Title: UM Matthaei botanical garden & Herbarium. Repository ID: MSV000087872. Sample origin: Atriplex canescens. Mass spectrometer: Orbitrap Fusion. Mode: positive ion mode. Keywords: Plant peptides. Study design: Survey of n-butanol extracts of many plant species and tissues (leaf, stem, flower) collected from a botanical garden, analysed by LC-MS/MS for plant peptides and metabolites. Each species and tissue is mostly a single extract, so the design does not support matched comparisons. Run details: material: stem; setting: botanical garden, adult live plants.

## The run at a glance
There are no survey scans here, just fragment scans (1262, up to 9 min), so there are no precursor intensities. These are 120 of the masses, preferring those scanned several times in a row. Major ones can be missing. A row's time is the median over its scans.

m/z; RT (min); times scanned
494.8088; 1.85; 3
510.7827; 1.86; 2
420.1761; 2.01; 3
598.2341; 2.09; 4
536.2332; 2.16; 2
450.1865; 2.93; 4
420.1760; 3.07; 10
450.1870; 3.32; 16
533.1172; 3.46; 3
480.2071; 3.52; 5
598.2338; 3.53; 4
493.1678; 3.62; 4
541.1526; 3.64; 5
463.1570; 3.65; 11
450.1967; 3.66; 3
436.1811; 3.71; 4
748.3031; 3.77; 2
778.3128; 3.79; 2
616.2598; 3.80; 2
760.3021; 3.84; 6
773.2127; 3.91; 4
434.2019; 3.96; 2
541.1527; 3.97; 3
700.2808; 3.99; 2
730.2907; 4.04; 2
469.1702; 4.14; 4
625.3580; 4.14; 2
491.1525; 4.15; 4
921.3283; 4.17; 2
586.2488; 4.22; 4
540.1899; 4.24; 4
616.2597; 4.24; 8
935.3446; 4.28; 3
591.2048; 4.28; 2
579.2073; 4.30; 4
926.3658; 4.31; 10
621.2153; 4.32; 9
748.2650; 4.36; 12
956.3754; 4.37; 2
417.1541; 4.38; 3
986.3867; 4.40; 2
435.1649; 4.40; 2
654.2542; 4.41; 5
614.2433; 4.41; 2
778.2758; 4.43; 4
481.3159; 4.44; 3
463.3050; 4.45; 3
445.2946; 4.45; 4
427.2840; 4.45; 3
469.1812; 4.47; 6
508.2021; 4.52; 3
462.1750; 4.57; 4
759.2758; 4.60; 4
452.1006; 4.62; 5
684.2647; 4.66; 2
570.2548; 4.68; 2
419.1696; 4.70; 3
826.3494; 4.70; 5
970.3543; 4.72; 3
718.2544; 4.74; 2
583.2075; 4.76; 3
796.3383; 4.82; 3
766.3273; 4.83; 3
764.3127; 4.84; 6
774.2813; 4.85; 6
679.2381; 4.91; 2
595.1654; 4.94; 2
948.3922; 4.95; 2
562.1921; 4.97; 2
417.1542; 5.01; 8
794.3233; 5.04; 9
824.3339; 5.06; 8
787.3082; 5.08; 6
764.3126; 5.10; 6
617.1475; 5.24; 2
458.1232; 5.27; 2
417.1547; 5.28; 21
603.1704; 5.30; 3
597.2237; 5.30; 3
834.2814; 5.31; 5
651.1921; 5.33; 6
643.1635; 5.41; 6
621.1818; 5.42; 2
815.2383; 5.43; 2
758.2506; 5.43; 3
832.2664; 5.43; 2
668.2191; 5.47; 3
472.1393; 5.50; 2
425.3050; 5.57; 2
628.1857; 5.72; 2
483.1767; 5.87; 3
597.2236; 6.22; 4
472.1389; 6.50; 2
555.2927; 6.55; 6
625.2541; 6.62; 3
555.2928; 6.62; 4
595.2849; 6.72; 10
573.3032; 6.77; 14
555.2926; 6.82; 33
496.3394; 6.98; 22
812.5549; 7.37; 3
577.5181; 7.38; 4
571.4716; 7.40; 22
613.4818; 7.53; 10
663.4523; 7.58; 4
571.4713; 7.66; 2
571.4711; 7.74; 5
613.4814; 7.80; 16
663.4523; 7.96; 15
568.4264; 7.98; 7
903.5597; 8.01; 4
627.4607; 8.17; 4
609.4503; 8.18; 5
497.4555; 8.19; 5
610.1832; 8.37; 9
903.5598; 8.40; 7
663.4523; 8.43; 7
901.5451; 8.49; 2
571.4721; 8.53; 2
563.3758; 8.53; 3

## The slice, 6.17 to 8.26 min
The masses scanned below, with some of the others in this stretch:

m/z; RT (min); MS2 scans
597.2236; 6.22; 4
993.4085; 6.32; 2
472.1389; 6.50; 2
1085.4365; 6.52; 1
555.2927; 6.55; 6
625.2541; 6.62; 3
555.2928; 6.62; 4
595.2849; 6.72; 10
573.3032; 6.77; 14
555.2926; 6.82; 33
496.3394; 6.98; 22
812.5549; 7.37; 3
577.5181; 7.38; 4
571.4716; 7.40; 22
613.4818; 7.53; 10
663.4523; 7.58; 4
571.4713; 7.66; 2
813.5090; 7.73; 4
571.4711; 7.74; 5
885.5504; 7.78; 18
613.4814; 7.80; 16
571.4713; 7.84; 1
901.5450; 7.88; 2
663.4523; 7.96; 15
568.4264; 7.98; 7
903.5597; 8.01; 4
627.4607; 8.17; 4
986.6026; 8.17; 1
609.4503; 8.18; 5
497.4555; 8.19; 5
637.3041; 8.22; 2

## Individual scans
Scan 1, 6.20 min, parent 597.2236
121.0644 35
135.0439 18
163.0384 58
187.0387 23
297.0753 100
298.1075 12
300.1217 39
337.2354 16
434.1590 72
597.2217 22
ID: Likely formula C34H32N2O8 ([M+H]+, ion C34H33N2O8+). Likely class: Benzodioxanes.
Possible structures for C34H32N2O8 [M+H]+ (probability):
  O=C(C=Cc1cc(O)c2c(c1)C(C(=O)NCCc1ccc(O)cc1)C(c1ccc(O)c(O)c1)O2)NCCc1ccc(O)cc1 9%
  O=C(C=Cc1ccc2c(c1)OC(C(=O)NCCc1ccc(O)cc1)C(c1ccc(O)c(O)c1)O2)NCCc1ccc(O)cc1 (in silico) 3%
  something else 88%

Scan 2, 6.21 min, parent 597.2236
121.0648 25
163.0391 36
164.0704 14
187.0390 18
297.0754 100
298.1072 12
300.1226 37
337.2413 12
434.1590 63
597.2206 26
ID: Likely formula C34H32N2O8 ([M+H]+, ion C34H33N2O8+). Likely class: Benzodioxanes.
Possible structures for C34H32N2O8 [M+H]+ (probability):
  O=C(C=Cc1cc(O)c2c(c1)C(C(=O)NCCc1ccc(O)cc1)C(c1ccc(O)c(O)c1)O2)NCCc1ccc(O)cc1 9%
  O=C(C=Cc1ccc2c(c1)OC(C(=O)NCCc1ccc(O)cc1)C(c1ccc(O)c(O)c1)O2)NCCc1ccc(O)cc1 (in silico) 3%
  something else 88%

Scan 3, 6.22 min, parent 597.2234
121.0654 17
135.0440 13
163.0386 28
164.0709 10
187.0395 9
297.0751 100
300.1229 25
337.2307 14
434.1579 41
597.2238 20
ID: Likely formula C34H32N2O8 ([M+H]+, ion C34H33N2O8+). Likely class: Benzodioxanes.
Possible structures for C34H32N2O8 [M+H]+ (probability):
  O=C(C=Cc1cc(O)c2c(c1)C(C(=O)NCCc1ccc(O)cc1)C(c1ccc(O)c(O)c1)O2)NCCc1ccc(O)cc1 9%
  O=C(C=Cc1ccc2c(c1)OC(C(=O)NCCc1ccc(O)cc1)C(c1ccc(O)c(O)c1)O2)NCCc1ccc(O)cc1 (in silico) 3%
  something else 88%

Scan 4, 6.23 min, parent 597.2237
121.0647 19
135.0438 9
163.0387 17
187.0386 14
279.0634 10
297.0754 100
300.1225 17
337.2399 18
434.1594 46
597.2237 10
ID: Likely formula C34H32N2O8 ([M+H]+, ion C34H33N2O8+). Likely class: Benzodioxanes.
Possible structures for C34H32N2O8 [M+H]+ (probability):
  O=C(C=Cc1cc(O)c2c(c1)C(C(=O)NCCc1ccc(O)cc1)C(c1ccc(O)c(O)c1)O2)NCCc1ccc(O)cc1 9%
  O=C(C=Cc1ccc2c(c1)OC(C(=O)NCCc1ccc(O)cc1)C(c1ccc(O)c(O)c1)O2)NCCc1ccc(O)cc1 (in silico) 3%
  something else 88%

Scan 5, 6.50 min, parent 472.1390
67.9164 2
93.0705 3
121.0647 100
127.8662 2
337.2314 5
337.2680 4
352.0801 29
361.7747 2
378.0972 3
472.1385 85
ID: Likely formula C27H21NO7 ([M+H]+, ion C27H22NO7+).
Possible structures for C27H21NO7 [M+H]+ (probability):
  COc1cc2cc3c(c(-c4ccc(O)c(O)c4)c2cc1O)C(=O)N(CCc1ccc(O)cc1)C3=O 9%
  COc1cc2c3c(n(CCc4ccc(O)cc4)c(=O)c2cc1OC)-c1cc2c(cc1C3=O)OCO2 (in silico) 3%
  something else 88%

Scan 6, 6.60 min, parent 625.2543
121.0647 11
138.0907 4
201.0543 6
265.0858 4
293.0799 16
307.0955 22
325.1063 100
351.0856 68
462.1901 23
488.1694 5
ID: Tentative: Grossamide or its isomer (C36H36N2O8, [M+H]+), COc1cc(C2Oc3c(OC)cc(C=CC(=O)NCCc4ccc(O)cc4)cc3C2C(=O)NCCc2ccc(O)cc2)ccc1O, or a close isomer. Compound class: 2-arylbenzofuran flavonoids.

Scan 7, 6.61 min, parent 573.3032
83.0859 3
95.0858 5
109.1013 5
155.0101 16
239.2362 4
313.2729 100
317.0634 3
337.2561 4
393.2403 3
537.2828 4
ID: [M+H]+ of LPI 16:0, C25H49O12P.

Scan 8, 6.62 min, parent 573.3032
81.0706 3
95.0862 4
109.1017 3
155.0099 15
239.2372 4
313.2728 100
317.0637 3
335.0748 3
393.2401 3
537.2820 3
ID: [M+H]+ of LPI 16:0, C25H49O12P.

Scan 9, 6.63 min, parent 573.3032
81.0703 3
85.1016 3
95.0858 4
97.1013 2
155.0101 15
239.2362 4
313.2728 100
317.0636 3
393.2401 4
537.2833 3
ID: [M+H]+ of LPI 16:0, C25H49O12P.

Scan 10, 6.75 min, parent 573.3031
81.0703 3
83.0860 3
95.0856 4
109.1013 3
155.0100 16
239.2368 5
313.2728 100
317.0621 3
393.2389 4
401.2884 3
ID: [M+H]+ of LPI 16:0, C25H49O12P.

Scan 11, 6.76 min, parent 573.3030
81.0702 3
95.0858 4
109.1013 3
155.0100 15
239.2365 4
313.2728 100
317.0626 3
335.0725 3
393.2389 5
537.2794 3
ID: [M+H]+ of LPI 16:0, C25H49O12P.

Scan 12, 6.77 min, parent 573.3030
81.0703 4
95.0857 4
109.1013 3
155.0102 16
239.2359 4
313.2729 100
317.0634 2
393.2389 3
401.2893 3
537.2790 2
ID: [M+H]+ of LPI 16:0, C25H49O12P.

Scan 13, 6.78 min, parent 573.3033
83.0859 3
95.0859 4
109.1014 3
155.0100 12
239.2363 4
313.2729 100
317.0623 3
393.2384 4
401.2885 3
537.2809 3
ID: [M+H]+ of LPI 16:0, C25H49O12P.

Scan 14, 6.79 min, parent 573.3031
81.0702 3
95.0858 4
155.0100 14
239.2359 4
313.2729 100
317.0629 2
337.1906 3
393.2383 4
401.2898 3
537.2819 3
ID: [M+H]+ of LPI 16:0, C25H49O12P.

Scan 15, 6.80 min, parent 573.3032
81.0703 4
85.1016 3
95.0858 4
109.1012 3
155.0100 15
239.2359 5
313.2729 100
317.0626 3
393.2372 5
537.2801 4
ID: [M+H]+ of LPI 16:0, C25H49O12P.

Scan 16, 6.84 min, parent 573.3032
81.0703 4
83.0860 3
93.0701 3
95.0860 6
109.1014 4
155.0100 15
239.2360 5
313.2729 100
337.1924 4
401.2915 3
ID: [M+H]+ of LPI 16:0, C25H49O12P.

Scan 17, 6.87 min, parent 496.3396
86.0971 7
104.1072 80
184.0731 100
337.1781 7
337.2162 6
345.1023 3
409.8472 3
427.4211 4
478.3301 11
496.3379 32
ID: Lipid: LPC 16:0 (C24H50NO7P, [M+H]+).

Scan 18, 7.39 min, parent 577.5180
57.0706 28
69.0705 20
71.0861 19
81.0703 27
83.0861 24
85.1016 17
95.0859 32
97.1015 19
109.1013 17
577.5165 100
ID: Tentative composition C37H69O4+.

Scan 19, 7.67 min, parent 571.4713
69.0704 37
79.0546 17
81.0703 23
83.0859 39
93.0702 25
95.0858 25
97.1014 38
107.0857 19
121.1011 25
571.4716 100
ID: Tentative composition C37H63O4+.

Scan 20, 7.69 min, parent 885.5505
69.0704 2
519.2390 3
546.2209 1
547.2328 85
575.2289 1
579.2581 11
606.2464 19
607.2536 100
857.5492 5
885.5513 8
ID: [M+H]+ of C55H72N4O6; a weak lead is Pheophytin-b, C=Cc1c(C)c2cc3nc(c4c5[nH]c(cc6nc(cc1[nH]2)C(C=O)=C6CC)c(C)c5C(=O)C4C(=O)OC)C(CCC(=O)OCC=C(C)CCCC(C)CCCC(C)CCCC(C)C)C3C or something close to it. Likely class: Tetrapyrroles and derivatives.

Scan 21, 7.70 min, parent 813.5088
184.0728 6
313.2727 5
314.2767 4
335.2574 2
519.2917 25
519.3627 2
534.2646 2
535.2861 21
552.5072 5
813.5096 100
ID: Tentative composition C45H74NaO11+. This scan alone may not settle the call.
Possible structures for C45H74O11 [M+Na]+ (probability):
  oligomycin A, CCC1C=CC=CCC(C)C(O)C(C)(O)C(=O)C(C)C(O)C(C)C(=O)C(C)C(O)C(C)C=CC(=O)OC2C(C)C(CC1)OC1(CCC(C)C(CC(C)O)O1)C2C 14%
  something else 86%

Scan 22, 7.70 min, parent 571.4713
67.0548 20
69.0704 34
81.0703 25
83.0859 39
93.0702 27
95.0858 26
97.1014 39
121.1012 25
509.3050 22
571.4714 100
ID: Tentative composition C37H63O4+.

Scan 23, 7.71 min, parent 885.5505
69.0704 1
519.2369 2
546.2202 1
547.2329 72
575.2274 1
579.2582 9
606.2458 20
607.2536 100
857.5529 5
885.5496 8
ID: [M+H]+ of C55H72N4O6; a weak lead is Pheophytin-b, C=Cc1c(C)c2cc3nc(c4c5[nH]c(cc6nc(cc1[nH]2)C(C=O)=C6CC)c(C)c5C(=O)C4C(=O)OC)C(CCC(=O)OCC=C(C)CCCC(C)CCCC(C)CCCC(C)C)C3C or something close to it. Likely class: Tetrapyrroles and derivatives.

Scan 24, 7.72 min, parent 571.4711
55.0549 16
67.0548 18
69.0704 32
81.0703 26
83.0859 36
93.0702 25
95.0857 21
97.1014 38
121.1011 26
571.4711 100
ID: Tentative composition C37H63O4+.

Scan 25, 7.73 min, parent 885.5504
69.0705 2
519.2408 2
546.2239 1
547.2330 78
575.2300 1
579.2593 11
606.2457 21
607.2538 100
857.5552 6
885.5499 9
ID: [M+H]+ of C55H72N4O6; a weak lead is Pheophytin-b, C=Cc1c(C)c2cc3nc(c4c5[nH]c(cc6nc(cc1[nH]2)C(C=O)=C6CC)c(C)c5C(=O)C4C(=O)OC)C(CCC(=O)OCC=C(C)CCCC(C)CCCC(C)CCCC(C)C)C3C or something close to it. Likely class: Tetrapyrroles and derivatives.

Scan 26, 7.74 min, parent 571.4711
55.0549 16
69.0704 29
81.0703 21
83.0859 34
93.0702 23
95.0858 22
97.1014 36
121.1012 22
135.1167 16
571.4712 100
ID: Tentative composition C37H63O4+.

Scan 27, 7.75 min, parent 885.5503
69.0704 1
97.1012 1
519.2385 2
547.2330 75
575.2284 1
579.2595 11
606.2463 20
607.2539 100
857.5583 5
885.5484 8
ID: [M+H]+ of C55H72N4O6; a weak lead is Pheophytin-b, C=Cc1c(C)c2cc3nc(c4c5[nH]c(cc6nc(cc1[nH]2)C(C=O)=C6CC)c(C)c5C(=O)C4C(=O)OC)C(CCC(=O)OCC=C(C)CCCC(C)CCCC(C)CCCC(C)C)C3C or something close to it. Likely class: Tetrapyrroles and derivatives.

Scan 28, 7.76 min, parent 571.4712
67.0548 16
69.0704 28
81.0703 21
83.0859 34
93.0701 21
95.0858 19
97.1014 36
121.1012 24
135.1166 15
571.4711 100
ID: Tentative composition C37H63O4+.

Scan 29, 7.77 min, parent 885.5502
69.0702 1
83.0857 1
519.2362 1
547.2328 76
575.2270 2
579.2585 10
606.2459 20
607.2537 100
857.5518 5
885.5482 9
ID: [M+H]+ of C55H72N4O6; a weak lead is Pheophytin-b, C=Cc1c(C)c2cc3nc(c4c5[nH]c(cc6nc(cc1[nH]2)C(C=O)=C6CC)c(C)c5C(=O)C4C(=O)OC)C(CCC(=O)OCC=C(C)CCCC(C)CCCC(C)CCCC(C)C)C3C or something close to it. Likely class: Tetrapyrroles and derivatives.

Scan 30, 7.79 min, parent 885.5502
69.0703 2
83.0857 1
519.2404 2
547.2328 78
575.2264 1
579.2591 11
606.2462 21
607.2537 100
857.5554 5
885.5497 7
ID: [M+H]+ of C55H72N4O6; a weak lead is Pheophytin-b, C=Cc1c(C)c2cc3nc(c4c5[nH]c(cc6nc(cc1[nH]2)C(C=O)=C6CC)c(C)c5C(=O)C4C(=O)OC)C(CCC(=O)OCC=C(C)CCCC(C)CCCC(C)CCCC(C)C)C3C or something close to it. Likely class: Tetrapyrroles and derivatives.

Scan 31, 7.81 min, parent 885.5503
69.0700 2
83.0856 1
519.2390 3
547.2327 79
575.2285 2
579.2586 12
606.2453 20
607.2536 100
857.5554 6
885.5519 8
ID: [M+H]+ of C55H72N4O6; a weak lead is Pheophytin-b, C=Cc1c(C)c2cc3nc(c4c5[nH]c(cc6nc(cc1[nH]2)C(C=O)=C6CC)c(C)c5C(=O)C4C(=O)OC)C(CCC(=O)OCC=C(C)CCCC(C)CCCC(C)CCCC(C)C)C3C or something close to it. Likely class: Tetrapyrroles and derivatives.

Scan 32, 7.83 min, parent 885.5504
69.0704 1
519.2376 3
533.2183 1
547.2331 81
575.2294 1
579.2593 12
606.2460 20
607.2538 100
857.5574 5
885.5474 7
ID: [M+H]+ of C55H72N4O6; a weak lead is Pheophytin-b, C=Cc1c(C)c2cc3nc(c4c5[nH]c(cc6nc(cc1[nH]2)C(C=O)=C6CC)c(C)c5C(=O)C4C(=O)OC)C(CCC(=O)OCC=C(C)CCCC(C)CCCC(C)CCCC(C)C)C3C or something close to it. Likely class: Tetrapyrroles and derivatives.

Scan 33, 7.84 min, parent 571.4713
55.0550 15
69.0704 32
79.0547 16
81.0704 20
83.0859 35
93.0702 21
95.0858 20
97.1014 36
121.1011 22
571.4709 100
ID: Tentative composition C37H63O4+.

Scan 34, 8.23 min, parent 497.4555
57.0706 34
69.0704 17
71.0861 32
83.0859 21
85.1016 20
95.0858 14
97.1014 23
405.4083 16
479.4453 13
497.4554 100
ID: Mass differences fit H2O to 479.4453. The ion is C31H61O4+.

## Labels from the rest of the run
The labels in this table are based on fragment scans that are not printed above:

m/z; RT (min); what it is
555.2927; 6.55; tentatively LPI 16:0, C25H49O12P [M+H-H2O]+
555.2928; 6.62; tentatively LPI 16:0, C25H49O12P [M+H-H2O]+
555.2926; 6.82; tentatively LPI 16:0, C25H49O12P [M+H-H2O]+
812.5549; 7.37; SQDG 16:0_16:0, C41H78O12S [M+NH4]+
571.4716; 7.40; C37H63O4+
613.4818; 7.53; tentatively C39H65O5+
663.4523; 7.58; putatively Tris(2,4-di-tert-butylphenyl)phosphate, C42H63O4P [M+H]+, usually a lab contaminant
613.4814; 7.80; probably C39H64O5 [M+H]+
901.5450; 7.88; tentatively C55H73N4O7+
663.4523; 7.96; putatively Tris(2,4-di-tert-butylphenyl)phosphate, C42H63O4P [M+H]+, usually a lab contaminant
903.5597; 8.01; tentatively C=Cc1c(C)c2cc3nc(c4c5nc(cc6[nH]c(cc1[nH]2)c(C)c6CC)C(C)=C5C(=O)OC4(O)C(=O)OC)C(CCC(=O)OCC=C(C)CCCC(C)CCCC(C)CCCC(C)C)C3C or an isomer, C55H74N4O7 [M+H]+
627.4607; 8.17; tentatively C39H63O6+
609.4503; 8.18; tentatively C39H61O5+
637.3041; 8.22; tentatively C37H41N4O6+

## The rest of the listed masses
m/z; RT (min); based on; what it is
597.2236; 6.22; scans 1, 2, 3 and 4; probably C34H32N2O8 [M+H]+
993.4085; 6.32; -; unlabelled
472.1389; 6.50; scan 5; probably C27H21NO7 [M+H]+
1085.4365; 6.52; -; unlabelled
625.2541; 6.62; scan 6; tentatively Grossamide or its isomer, C36H36N2O8 [M+H]+
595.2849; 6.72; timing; probably [M+Na]+ of the molecule that gives 573.3032 (LPI 16:0)
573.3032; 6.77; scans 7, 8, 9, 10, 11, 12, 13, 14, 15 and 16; LPI 16:0, C25H49O12P [M+H]+
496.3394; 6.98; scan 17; LPC 16:0, C24H50NO7P [M+H]+
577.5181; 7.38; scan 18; tentatively C37H69O4+
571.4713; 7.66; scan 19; tentatively C37H63O4+
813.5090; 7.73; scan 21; tentatively C45H74NaO11+
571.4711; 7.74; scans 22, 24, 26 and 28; tentatively C37H63O4+
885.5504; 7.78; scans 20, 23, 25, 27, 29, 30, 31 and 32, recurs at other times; tentatively Pheophytin-b or an isomer, C55H72N4O6 [M+H]+ (perhaps background, or a peak's tail)
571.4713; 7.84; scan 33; tentatively C37H63O4+
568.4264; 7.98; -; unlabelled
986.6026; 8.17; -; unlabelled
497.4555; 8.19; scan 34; C31H61O4+

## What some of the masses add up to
- At 6.77 min, 2 masses probably come from one molecule, LPI 16:0 (C25H49O12P): 573.3032 [M+H]+ and 595.2849 [M+Na]+.